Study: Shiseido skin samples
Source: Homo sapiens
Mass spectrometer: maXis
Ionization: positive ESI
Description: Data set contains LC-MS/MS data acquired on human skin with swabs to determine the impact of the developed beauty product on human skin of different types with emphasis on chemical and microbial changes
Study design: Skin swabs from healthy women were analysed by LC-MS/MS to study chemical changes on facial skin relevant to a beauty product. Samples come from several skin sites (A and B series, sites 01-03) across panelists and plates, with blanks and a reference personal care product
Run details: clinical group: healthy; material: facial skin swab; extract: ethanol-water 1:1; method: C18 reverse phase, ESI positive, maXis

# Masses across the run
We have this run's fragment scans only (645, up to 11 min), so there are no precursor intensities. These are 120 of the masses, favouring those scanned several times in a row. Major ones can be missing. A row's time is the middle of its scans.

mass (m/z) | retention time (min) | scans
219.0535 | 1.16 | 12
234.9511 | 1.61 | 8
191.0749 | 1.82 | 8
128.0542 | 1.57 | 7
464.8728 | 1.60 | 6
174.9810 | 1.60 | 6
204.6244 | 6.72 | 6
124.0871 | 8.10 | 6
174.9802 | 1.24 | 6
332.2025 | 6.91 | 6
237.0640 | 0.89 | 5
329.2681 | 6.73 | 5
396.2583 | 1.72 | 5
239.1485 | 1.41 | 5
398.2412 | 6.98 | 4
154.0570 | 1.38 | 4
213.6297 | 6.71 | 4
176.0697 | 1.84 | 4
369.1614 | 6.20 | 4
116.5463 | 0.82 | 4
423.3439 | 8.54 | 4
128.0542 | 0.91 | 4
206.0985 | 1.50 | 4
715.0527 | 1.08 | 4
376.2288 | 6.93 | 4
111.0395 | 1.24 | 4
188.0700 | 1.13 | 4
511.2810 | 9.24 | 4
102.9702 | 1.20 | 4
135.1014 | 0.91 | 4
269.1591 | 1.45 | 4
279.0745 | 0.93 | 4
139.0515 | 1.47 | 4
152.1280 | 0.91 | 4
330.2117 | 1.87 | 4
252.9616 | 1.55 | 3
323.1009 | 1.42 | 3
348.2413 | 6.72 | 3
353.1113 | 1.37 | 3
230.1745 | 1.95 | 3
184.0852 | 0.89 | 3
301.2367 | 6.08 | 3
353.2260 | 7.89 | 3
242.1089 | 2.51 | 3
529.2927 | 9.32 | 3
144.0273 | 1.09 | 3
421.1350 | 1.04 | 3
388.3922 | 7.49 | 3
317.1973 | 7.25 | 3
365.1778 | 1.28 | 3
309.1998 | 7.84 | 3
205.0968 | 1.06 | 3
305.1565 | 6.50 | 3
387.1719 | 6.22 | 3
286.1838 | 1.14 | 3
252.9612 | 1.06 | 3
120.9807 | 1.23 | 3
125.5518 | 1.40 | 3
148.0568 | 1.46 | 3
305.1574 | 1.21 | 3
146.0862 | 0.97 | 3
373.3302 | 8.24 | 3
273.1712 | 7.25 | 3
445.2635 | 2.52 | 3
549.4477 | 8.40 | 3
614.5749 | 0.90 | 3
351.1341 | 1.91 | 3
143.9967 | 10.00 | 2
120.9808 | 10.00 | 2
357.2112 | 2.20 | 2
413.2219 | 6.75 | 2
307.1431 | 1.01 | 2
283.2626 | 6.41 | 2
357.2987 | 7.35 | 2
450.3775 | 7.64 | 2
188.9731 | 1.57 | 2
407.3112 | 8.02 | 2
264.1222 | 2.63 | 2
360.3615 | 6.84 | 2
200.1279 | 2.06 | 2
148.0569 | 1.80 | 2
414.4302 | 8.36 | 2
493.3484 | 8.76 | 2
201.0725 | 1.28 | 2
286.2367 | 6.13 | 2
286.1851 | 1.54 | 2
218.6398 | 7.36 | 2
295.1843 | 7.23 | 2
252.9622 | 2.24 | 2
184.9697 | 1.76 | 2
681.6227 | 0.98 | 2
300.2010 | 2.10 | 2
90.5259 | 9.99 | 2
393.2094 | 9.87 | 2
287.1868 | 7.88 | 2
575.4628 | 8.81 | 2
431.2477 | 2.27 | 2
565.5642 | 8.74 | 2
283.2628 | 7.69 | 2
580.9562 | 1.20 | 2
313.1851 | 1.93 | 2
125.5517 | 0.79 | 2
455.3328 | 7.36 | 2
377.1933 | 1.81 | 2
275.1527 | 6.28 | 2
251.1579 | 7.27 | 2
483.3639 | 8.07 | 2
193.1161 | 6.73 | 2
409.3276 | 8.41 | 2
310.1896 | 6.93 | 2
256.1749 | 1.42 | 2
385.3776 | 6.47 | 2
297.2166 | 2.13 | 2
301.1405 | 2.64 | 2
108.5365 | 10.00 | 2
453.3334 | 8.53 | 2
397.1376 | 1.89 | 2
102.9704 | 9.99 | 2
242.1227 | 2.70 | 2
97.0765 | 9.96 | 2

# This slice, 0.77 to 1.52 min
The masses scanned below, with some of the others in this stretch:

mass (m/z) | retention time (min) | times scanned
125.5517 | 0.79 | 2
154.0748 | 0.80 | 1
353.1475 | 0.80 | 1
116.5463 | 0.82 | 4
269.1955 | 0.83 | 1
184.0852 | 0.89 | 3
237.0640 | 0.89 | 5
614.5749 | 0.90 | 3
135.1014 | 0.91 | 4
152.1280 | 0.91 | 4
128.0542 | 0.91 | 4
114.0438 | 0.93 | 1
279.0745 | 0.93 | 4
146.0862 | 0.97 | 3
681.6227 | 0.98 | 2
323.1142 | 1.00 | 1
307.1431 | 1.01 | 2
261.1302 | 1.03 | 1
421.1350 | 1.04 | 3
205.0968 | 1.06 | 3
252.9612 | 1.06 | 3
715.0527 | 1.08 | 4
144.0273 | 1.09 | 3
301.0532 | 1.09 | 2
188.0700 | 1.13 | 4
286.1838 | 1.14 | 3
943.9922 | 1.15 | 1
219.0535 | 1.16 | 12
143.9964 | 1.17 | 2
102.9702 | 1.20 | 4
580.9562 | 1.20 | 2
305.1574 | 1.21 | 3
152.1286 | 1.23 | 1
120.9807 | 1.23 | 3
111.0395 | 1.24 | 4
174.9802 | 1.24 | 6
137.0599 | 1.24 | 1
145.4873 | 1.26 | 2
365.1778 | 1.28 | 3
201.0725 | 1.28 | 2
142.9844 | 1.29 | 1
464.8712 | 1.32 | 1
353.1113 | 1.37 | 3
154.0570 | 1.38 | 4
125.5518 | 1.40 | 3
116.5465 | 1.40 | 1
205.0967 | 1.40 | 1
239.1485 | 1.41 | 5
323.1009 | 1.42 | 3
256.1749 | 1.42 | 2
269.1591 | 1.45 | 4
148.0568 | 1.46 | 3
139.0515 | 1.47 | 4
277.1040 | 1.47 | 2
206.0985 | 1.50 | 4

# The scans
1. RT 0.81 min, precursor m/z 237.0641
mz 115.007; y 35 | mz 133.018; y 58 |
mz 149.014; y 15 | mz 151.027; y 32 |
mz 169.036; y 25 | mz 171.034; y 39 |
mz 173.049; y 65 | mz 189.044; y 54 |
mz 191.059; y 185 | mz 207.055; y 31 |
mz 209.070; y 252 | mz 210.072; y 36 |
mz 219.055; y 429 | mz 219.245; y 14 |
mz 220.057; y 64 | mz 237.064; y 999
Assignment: C14H9N2O2+; most likely C14H8N2O2 as [M+H]+. No structure assigned. A better scan would help confirm this. Estimated probability 0.80.
Peak assignments:
  237.064 C14H9N2O2+ precursor
  209.070 C13H9N2O+ (CO lost)
  207.055 C13H7N2O+ (CH2O lost)
  191.059 C13H7N2+ (CH2O2 lost)
Chance of each structure for C14H8N2O2 [M+H]+:
  0.20 O=c1[nH]c2cc3c4c(cccc4c2[nH]c1=O)C=C3
  0.08 O=c1ccc2nc(O)cc3c4ccccc4n1c23
  0.06 O=c1cccc(C#CC#Cc2cccc(=O)[nH]2)[nH]1
  0.66 none of these

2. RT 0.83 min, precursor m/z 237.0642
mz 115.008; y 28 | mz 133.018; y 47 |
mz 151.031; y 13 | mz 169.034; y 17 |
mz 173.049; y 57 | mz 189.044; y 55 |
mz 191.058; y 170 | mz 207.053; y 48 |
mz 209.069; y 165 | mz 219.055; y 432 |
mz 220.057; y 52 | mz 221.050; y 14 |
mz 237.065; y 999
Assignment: Reads as metal adduct ion. Estimated probability 0.87.

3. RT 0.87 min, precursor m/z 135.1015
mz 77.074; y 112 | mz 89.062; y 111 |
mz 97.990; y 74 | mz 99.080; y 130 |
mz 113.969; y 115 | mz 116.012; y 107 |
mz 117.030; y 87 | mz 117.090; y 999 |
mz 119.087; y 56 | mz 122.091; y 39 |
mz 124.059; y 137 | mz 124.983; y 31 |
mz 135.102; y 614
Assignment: C6H15O3+; most likely C6H14O3 as [M+H]+. No structure assigned. A better scan would help confirm this. Estimated probability 0.92.
Peak assignments:
  135.102 C6H15O3+ precursor
  117.090 C6H13O2+ (H2O lost)
  99.080 C6H11O+ (2 H2O lost)
  89.062 C4H9O2+ (C2H6O lost)
Chance of each structure for C6H14O3 [M+H]+:
  0.15 Trimethylolpropane, CCC(CO)(CO)CO
  0.05 1,1'-oxydi-2-propanol, CC(O)COCC(C)O
  0.80 none of these

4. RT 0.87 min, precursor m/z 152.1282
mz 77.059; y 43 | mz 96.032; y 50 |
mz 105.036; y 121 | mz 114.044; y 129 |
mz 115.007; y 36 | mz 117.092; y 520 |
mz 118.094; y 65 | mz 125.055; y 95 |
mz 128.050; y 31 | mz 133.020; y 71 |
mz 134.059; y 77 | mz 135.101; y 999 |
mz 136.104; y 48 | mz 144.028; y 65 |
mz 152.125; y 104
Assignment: Comes out with scan 3, and the two masses fit one molecule, C6H14O3, as [M+H]+ there and [M+NH4]+ here. The ion is then C6H18NO3+.
Peak assignments:
  135.101 C6H15O3+ (NH3 lost)
  117.092 C6H13O2+ (H2O + NH3 lost)
  77.059 C3H9O2+ (C3H9NO lost)
Chance of each structure for C6H14O3 [M+NH4]+:
  0.17 1,1'-oxydi-2-propanol, CC(O)COCC(C)O
  0.12 poly(propylene glycol) macromolecule, CC(O)COC(C)CO
  0.07 3-(3-hydroxypropoxy)propan-1-ol, OCCCOCCCO
  0.64 none of these

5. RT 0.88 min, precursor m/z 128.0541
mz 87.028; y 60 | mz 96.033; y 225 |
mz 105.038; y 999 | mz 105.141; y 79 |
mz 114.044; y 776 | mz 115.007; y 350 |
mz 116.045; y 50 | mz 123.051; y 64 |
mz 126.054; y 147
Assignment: Tentative composition C6H10NS+. A better scan would help confirm this. Some main peaks are unassigned, so the spectrum may be mixed.

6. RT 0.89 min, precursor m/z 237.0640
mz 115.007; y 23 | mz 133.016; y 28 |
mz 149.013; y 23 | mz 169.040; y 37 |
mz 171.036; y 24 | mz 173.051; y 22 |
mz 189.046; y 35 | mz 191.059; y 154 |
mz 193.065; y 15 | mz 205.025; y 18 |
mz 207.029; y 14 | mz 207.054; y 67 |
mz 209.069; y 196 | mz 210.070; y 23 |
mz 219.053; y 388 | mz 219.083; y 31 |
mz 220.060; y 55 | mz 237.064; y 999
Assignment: Reads as metal adduct ion. Estimated probability 0.87.

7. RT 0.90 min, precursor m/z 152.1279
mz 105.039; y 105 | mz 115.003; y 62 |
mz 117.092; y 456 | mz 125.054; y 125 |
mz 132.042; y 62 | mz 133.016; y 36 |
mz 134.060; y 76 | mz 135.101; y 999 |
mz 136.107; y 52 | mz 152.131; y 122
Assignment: Appears at about the same time as scan 3, and the two masses fit one molecule, C6H14O3, as [M+H]+ there and [M+NH4]+ here. So this ion is probably C6H18NO3+.
Peak assignments:
  135.101 C6H15O3+ (NH3 lost)
  117.092 C6H13O2+ (H2O + NH3 lost)
Chance of each structure for C6H14O3 [M+NH4]+:
  0.17 1,1'-oxydi-2-propanol, CC(O)COCC(C)O
  0.12 poly(propylene glycol) macromolecule, CC(O)COC(C)CO
  0.07 3-(3-hydroxypropoxy)propan-1-ol, OCCCOCCCO
  0.64 none of these

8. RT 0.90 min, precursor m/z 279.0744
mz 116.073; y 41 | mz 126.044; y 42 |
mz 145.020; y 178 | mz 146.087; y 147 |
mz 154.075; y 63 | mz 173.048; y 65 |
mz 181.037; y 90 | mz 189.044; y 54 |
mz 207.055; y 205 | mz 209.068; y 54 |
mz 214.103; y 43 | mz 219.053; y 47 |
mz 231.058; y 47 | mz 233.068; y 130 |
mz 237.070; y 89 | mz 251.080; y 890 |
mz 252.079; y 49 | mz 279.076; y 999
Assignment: Tentative composition C16H11N2O3+. A better scan would help confirm this. Estimated probability 0.74.
Peak assignments:
  279.076 C16H11N2O3+ precursor
  251.080 C15H11N2O2+ (CO lost)
  207.055 C13H7N2O+ (C3H4O2 lost)

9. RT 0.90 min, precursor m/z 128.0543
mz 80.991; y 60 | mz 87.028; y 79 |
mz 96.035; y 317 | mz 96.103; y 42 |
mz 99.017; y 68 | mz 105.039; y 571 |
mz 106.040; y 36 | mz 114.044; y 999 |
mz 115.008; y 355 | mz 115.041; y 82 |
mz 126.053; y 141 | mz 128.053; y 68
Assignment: Tentative composition C6H10NS+. A better scan would help confirm this. Some main peaks are unassigned, so the spectrum may be mixed.

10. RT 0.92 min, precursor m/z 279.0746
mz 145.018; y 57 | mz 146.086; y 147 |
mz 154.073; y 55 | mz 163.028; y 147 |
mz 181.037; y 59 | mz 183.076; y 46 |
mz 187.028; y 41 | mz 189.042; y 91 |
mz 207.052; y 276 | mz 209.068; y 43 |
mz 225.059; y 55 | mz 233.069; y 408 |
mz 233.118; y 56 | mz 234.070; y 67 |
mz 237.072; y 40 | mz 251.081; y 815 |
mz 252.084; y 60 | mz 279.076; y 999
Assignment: Tentative composition C16H11N2O3+. A better scan would help confirm this. Estimated probability 0.74.
Peak assignments:
  279.076 C16H11N2O3+ precursor
  251.081 C15H11N2O2+ (CO lost)
  233.069 C15H9N2O+ (CH2O2 lost)

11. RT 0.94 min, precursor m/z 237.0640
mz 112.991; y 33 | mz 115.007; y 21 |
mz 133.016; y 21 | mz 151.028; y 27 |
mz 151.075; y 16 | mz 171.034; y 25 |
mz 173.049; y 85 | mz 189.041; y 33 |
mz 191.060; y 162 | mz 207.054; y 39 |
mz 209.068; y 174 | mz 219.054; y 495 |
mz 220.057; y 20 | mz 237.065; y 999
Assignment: C14H9N2O2+; most likely C14H8N2O2 as [M+H]+. No structure assigned. A better scan would help confirm this. Estimated probability 0.81.
Peak assignments:
  237.065 C14H9N2O2+ precursor
  207.054 C13H7N2O+ (CH2O lost)
  191.060 C13H7N2+ (CH2O2 lost)
Chance of each structure for C14H8N2O2 [M+H]+:
  0.22 O=c1[nH]c2cc3c4c(cccc4c2[nH]c1=O)C=C3
  0.09 O=c1ccc2nc(O)cc3c4ccccc4n1c23
  0.07 O=c1cccc(C#CC#Cc2cccc(=O)[nH]2)[nH]1
  0.62 none of these

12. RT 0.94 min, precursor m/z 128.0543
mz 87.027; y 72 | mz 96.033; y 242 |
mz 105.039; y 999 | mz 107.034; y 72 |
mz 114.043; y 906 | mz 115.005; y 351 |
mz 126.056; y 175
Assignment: Tentative composition C6H10NS+. A better scan would help confirm this. Some main peaks are unassigned, so the spectrum may be mixed.

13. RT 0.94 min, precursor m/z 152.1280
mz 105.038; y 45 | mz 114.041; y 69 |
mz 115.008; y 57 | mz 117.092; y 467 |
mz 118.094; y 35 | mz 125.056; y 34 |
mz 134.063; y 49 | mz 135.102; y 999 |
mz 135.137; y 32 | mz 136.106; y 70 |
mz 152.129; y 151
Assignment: Comes out with scan 3, and together they fit one molecule, C6H14O3, as [M+H]+ there and [M+NH4]+ here. That would make the ion C6H18NO3+.
Peak assignments:
  152.129 C6H18NO3+ precursor
  135.102 C6H15O3+ (NH3 lost)
  117.092 C6H13O2+ (H2O + NH3 lost)
Chance of each structure for C6H14O3 [M+NH4]+:
  0.17 1,1'-oxydi-2-propanol, CC(O)COCC(C)O
  0.12 poly(propylene glycol) macromolecule, CC(O)COC(C)CO
  0.07 3-(3-hydroxypropoxy)propan-1-ol, OCCCOCCCO
  0.64 none of these

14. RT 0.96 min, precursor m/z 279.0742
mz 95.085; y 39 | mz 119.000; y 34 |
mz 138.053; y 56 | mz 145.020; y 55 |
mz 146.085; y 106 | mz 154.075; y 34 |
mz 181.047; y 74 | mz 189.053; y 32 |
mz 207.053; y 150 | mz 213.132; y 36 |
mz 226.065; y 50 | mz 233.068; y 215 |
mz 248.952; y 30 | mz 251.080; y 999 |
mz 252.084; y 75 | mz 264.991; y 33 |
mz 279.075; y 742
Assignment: Tentative composition C16H11N2O3+. A better scan would help confirm this. Estimated probability 0.73.
Peak assignments:
  279.075 C16H11N2O3+ precursor
  251.080 C15H11N2O2+ (CO lost)
  207.053 C13H7N2O+ (C3H4O2 lost)

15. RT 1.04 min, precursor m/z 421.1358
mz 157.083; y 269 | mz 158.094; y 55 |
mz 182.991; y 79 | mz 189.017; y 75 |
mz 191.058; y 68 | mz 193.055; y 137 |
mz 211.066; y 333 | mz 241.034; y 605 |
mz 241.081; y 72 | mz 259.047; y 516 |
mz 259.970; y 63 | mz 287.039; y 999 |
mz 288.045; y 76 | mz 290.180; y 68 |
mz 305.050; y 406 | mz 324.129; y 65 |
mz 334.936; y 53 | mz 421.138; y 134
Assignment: Candidate ion formulas, none certain: C18H21N4O8+ 0.09. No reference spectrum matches.

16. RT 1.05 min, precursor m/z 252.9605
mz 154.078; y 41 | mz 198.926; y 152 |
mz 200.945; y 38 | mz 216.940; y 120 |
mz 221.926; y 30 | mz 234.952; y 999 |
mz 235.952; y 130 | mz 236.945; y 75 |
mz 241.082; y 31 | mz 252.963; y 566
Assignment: Reads as inorganic or metal-containing ion. Estimated probability 0.80.

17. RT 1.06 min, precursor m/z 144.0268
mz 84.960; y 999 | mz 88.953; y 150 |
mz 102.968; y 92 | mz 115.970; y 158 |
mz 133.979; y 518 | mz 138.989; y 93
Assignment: Reads as inorganic or metal-containing ion. Estimated probability 0.80.

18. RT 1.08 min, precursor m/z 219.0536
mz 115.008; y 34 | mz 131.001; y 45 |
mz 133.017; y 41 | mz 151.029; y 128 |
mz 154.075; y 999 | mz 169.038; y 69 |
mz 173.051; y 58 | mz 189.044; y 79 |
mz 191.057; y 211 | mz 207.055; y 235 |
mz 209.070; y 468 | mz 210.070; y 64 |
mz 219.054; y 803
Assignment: Likely calcium adduct ion: CaC7H15O5+. A better scan would help confirm this. Estimated probability 0.89.

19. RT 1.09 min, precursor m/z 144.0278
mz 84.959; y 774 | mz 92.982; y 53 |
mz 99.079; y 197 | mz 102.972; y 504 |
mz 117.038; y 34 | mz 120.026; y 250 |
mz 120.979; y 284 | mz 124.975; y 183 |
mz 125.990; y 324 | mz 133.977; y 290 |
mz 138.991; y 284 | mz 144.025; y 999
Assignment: Reads as inorganic or metal-containing ion. A better scan would help confirm this. Estimated probability 0.78.

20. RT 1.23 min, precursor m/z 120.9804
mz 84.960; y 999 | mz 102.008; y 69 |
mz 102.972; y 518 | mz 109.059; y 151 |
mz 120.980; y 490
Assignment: Likely calcium adduct ion: CaCH5O4+. A better scan would help confirm this. Estimated probability 0.80.

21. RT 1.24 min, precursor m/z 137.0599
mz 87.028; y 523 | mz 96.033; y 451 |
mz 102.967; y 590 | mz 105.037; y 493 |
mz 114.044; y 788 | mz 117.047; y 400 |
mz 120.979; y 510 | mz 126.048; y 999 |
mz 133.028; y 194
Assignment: Tentative composition C8H9O2+. A better scan would help confirm this. Some main peaks are unassigned, so the spectrum may be mixed.

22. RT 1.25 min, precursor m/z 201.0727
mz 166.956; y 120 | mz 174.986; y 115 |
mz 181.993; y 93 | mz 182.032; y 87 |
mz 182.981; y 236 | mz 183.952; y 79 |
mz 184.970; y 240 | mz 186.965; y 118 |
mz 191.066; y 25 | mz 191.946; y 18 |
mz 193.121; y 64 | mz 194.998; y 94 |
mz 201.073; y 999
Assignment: Reads as inorganic or metal-containing ion. A better scan would help confirm this. Estimated probability 0.72.

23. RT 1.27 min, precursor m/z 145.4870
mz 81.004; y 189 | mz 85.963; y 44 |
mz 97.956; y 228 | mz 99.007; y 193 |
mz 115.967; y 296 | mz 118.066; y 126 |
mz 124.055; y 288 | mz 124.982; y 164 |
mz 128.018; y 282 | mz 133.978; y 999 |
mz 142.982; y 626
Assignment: Reads as inorganic or metal-containing ion. Estimated probability 0.80.

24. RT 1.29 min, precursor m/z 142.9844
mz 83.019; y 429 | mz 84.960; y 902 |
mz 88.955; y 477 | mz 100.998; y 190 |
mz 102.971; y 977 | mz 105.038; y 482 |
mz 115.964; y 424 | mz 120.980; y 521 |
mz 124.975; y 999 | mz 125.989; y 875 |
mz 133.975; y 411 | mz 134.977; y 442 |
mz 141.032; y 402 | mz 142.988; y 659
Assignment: Reads as inorganic or metal-containing ion. A better scan would help confirm this. Estimated probability 0.75.

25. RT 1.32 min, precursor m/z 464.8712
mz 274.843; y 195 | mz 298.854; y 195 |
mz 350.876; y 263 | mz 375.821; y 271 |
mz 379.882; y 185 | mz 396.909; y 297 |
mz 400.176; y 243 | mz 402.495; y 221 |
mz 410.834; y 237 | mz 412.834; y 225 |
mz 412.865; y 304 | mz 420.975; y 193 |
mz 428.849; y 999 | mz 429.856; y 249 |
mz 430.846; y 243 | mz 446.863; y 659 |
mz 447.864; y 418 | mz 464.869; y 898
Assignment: Neutral losses: H2O to 446.863, 2 H2O to 428.849. Formula: undetermined. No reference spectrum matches.

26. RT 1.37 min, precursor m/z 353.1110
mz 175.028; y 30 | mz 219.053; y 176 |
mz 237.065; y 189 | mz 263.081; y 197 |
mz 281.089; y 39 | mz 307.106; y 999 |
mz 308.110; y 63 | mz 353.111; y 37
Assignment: Tentative composition C19H17N2O5+. A better scan would help confirm this. Estimated probability 0.74.
Peak assignments:
  353.111 C19H17N2O5+ precursor
  307.106 C18H15N2O3+ (CH2O2 lost)
  263.081 C16H11N2O2+ (C3H6O3 lost)
  237.065 C14H9N2O2+

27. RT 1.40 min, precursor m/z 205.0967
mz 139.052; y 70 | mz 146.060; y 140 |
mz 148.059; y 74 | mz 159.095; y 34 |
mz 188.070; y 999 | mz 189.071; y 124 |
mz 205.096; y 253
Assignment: Tentatively Tryptophan, NC(Cc1c[nH]c2ccccc12)C(=O)O or a related isomer (C11H12N2O2, [M+H]+). A better scan would help confirm this. Estimated probability 0.62.
Peak assignments:
  205.096 C11H13N2O2+ precursor
  188.070 C11H10NO2+ (NH3 lost)
  146.060 C9H8NO+ (C2H5NO lost)
  139.052 C6H7N2O2+ (C5H6 lost)
Chance of each structure for C11H12N2O2 [M+H]+:
  0.41 Tryptophan, NC(Cc1c[nH]c2ccccc12)C(=O)O
  0.09 2-(1H-indol-3-ylmethylamino)acetic acid, O=C(O)CNCc1c[nH]c2ccccc12
  0.50 none of these

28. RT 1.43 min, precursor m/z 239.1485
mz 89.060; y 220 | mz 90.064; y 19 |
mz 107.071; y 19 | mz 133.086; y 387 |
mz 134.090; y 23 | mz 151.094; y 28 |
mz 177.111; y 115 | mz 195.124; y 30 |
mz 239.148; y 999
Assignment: Likely pentaethylene glycol, OCCOCCOCCOCCOCCO (C10H22O6, [M+H]+). Estimated probability 0.88. Class: Organooxygen compounds.
Peak assignments:
  239.148 C10H23O6+ precursor
  195.124 C8H19O5+ (C2H4O lost)
  177.111 C8H17O4+ (C2H6O2 lost)
  133.086 C6H13O3+
  107.071 C4H11O3+
  89.060 C4H9O2+
Chance of each structure for C10H22O6 [M+H]+:
  0.88 pentaethylene glycol, OCCOCCOCCOCCOCCO
  0.12 none of these

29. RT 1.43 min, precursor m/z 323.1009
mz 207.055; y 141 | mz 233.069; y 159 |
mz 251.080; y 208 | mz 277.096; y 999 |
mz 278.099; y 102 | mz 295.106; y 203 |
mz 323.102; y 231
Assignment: Tentative composition C18H15N2O4+. A better scan would help confirm this. Estimated probability 0.69.
Peak assignments:
  323.102 C18H15N2O4+ precursor
  295.106 C17H15N2O3+ (CO lost)
  277.096 C17H13N2O2+ (CH2O2 lost)
  251.080 C15H11N2O2+ (C3H4O2 lost)
  207.055 C13H7N2O+
Chance of each structure for C18H14N2O4 [M+H]+:
  0.12 CC(C(=O)O)N1C(=O)c2ccccc2N2C(=O)c3ccccc3C21 (in silico)
  0.88 none of these

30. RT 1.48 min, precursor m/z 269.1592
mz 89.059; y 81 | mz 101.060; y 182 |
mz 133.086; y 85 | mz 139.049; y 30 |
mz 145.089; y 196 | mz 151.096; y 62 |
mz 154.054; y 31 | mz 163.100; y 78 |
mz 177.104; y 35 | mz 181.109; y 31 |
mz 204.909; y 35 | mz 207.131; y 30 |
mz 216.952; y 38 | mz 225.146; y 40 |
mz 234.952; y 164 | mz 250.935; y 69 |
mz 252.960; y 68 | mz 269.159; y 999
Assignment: Composition C11H25O7+; not identified further. A better scan would help confirm this.

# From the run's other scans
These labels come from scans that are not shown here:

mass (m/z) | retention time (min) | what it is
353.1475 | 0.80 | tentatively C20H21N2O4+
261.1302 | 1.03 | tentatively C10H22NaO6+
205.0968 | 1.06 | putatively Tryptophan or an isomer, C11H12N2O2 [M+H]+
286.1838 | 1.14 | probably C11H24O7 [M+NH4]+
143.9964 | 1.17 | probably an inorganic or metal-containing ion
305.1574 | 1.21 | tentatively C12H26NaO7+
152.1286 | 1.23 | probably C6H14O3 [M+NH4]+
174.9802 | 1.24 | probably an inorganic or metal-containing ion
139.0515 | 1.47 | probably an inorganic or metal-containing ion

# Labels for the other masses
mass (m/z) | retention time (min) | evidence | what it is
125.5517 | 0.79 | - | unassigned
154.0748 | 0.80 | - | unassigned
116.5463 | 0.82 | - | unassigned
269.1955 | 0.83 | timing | probably [2M+H]+ of the molecule that gives 135.1014 (C6H14O3)
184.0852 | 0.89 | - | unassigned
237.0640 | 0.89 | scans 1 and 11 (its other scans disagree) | probably C14H8N2O2 [M+H]+
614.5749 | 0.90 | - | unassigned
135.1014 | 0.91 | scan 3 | probably C6H14O3 [M+H]+
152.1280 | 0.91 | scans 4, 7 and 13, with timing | probably [M+NH4]+ of the molecule that gives 135.1014 (C6H14O3)
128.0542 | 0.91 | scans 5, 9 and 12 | tentatively C6H10NS+ (the spectrum may be mixed)
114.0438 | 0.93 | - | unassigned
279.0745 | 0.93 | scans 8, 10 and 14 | tentatively C16H11N2O3+
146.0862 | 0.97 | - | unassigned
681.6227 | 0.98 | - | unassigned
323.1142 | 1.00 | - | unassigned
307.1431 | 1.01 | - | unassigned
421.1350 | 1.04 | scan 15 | unassigned
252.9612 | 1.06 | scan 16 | probably an inorganic or metal-containing ion
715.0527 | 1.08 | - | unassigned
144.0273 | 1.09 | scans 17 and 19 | probably an inorganic or metal-containing ion
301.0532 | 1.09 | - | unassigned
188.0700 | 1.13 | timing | probably [M+H-NH3]+ of the molecule that gives 205.0968 (putatively Tryptophan or an isomer)
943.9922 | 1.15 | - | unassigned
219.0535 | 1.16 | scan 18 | probably a calcium adduct ion
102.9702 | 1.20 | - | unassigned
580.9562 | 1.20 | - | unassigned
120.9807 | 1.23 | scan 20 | probably a calcium adduct ion
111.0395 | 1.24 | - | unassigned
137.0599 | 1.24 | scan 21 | tentatively C8H9O2+ (the spectrum may be mixed)
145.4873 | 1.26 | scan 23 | probably an inorganic or metal-containing ion
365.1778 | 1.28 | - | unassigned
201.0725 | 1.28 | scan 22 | probably an inorganic or metal-containing ion
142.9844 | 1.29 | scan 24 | probably an inorganic or metal-containing ion
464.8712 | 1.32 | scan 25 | unassigned
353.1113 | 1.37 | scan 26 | tentatively C19H17N2O5+
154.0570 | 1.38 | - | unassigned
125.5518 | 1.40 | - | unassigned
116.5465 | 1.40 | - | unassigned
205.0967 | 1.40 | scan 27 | tentatively Tryptophan or an isomer, C11H12N2O2 [M+H]+
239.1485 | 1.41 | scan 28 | likely pentaethylene glycol, C10H22O6 [M+H]+, usually a lab contaminant
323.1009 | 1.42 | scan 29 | tentatively C18H15N2O4+
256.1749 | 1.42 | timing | probably [M+NH4]+ of the molecule that gives 239.1485 (likely pentaethylene glycol), usually a lab contaminant
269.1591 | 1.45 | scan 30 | probably C11H25O7+
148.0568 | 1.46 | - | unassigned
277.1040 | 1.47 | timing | probably [M+K]+ of the molecule that gives 239.1485 (likely pentaethylene glycol), usually a lab contaminant
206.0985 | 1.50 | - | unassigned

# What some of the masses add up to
- At 0.91 min, 3 masses probably come from one molecule, C6H14O3: 135.1014 [M+H]+, 152.1280 [M+NH4]+ and 269.1955 [2M+H]+.
- At 1.06 min, 2 masses probably come from one molecule, putatively Tryptophan or an isomer (C11H12N2O2): 205.0968 [M+H]+ and 188.0700 [M+H-NH3]+.
- At 1.41 min, 3 masses probably come from one molecule, likely pentaethylene glycol (C10H22O6), usually a lab contaminant: 239.1485 [M+H]+, 256.1749 [M+NH4]+ and 277.1040 [M+K]+.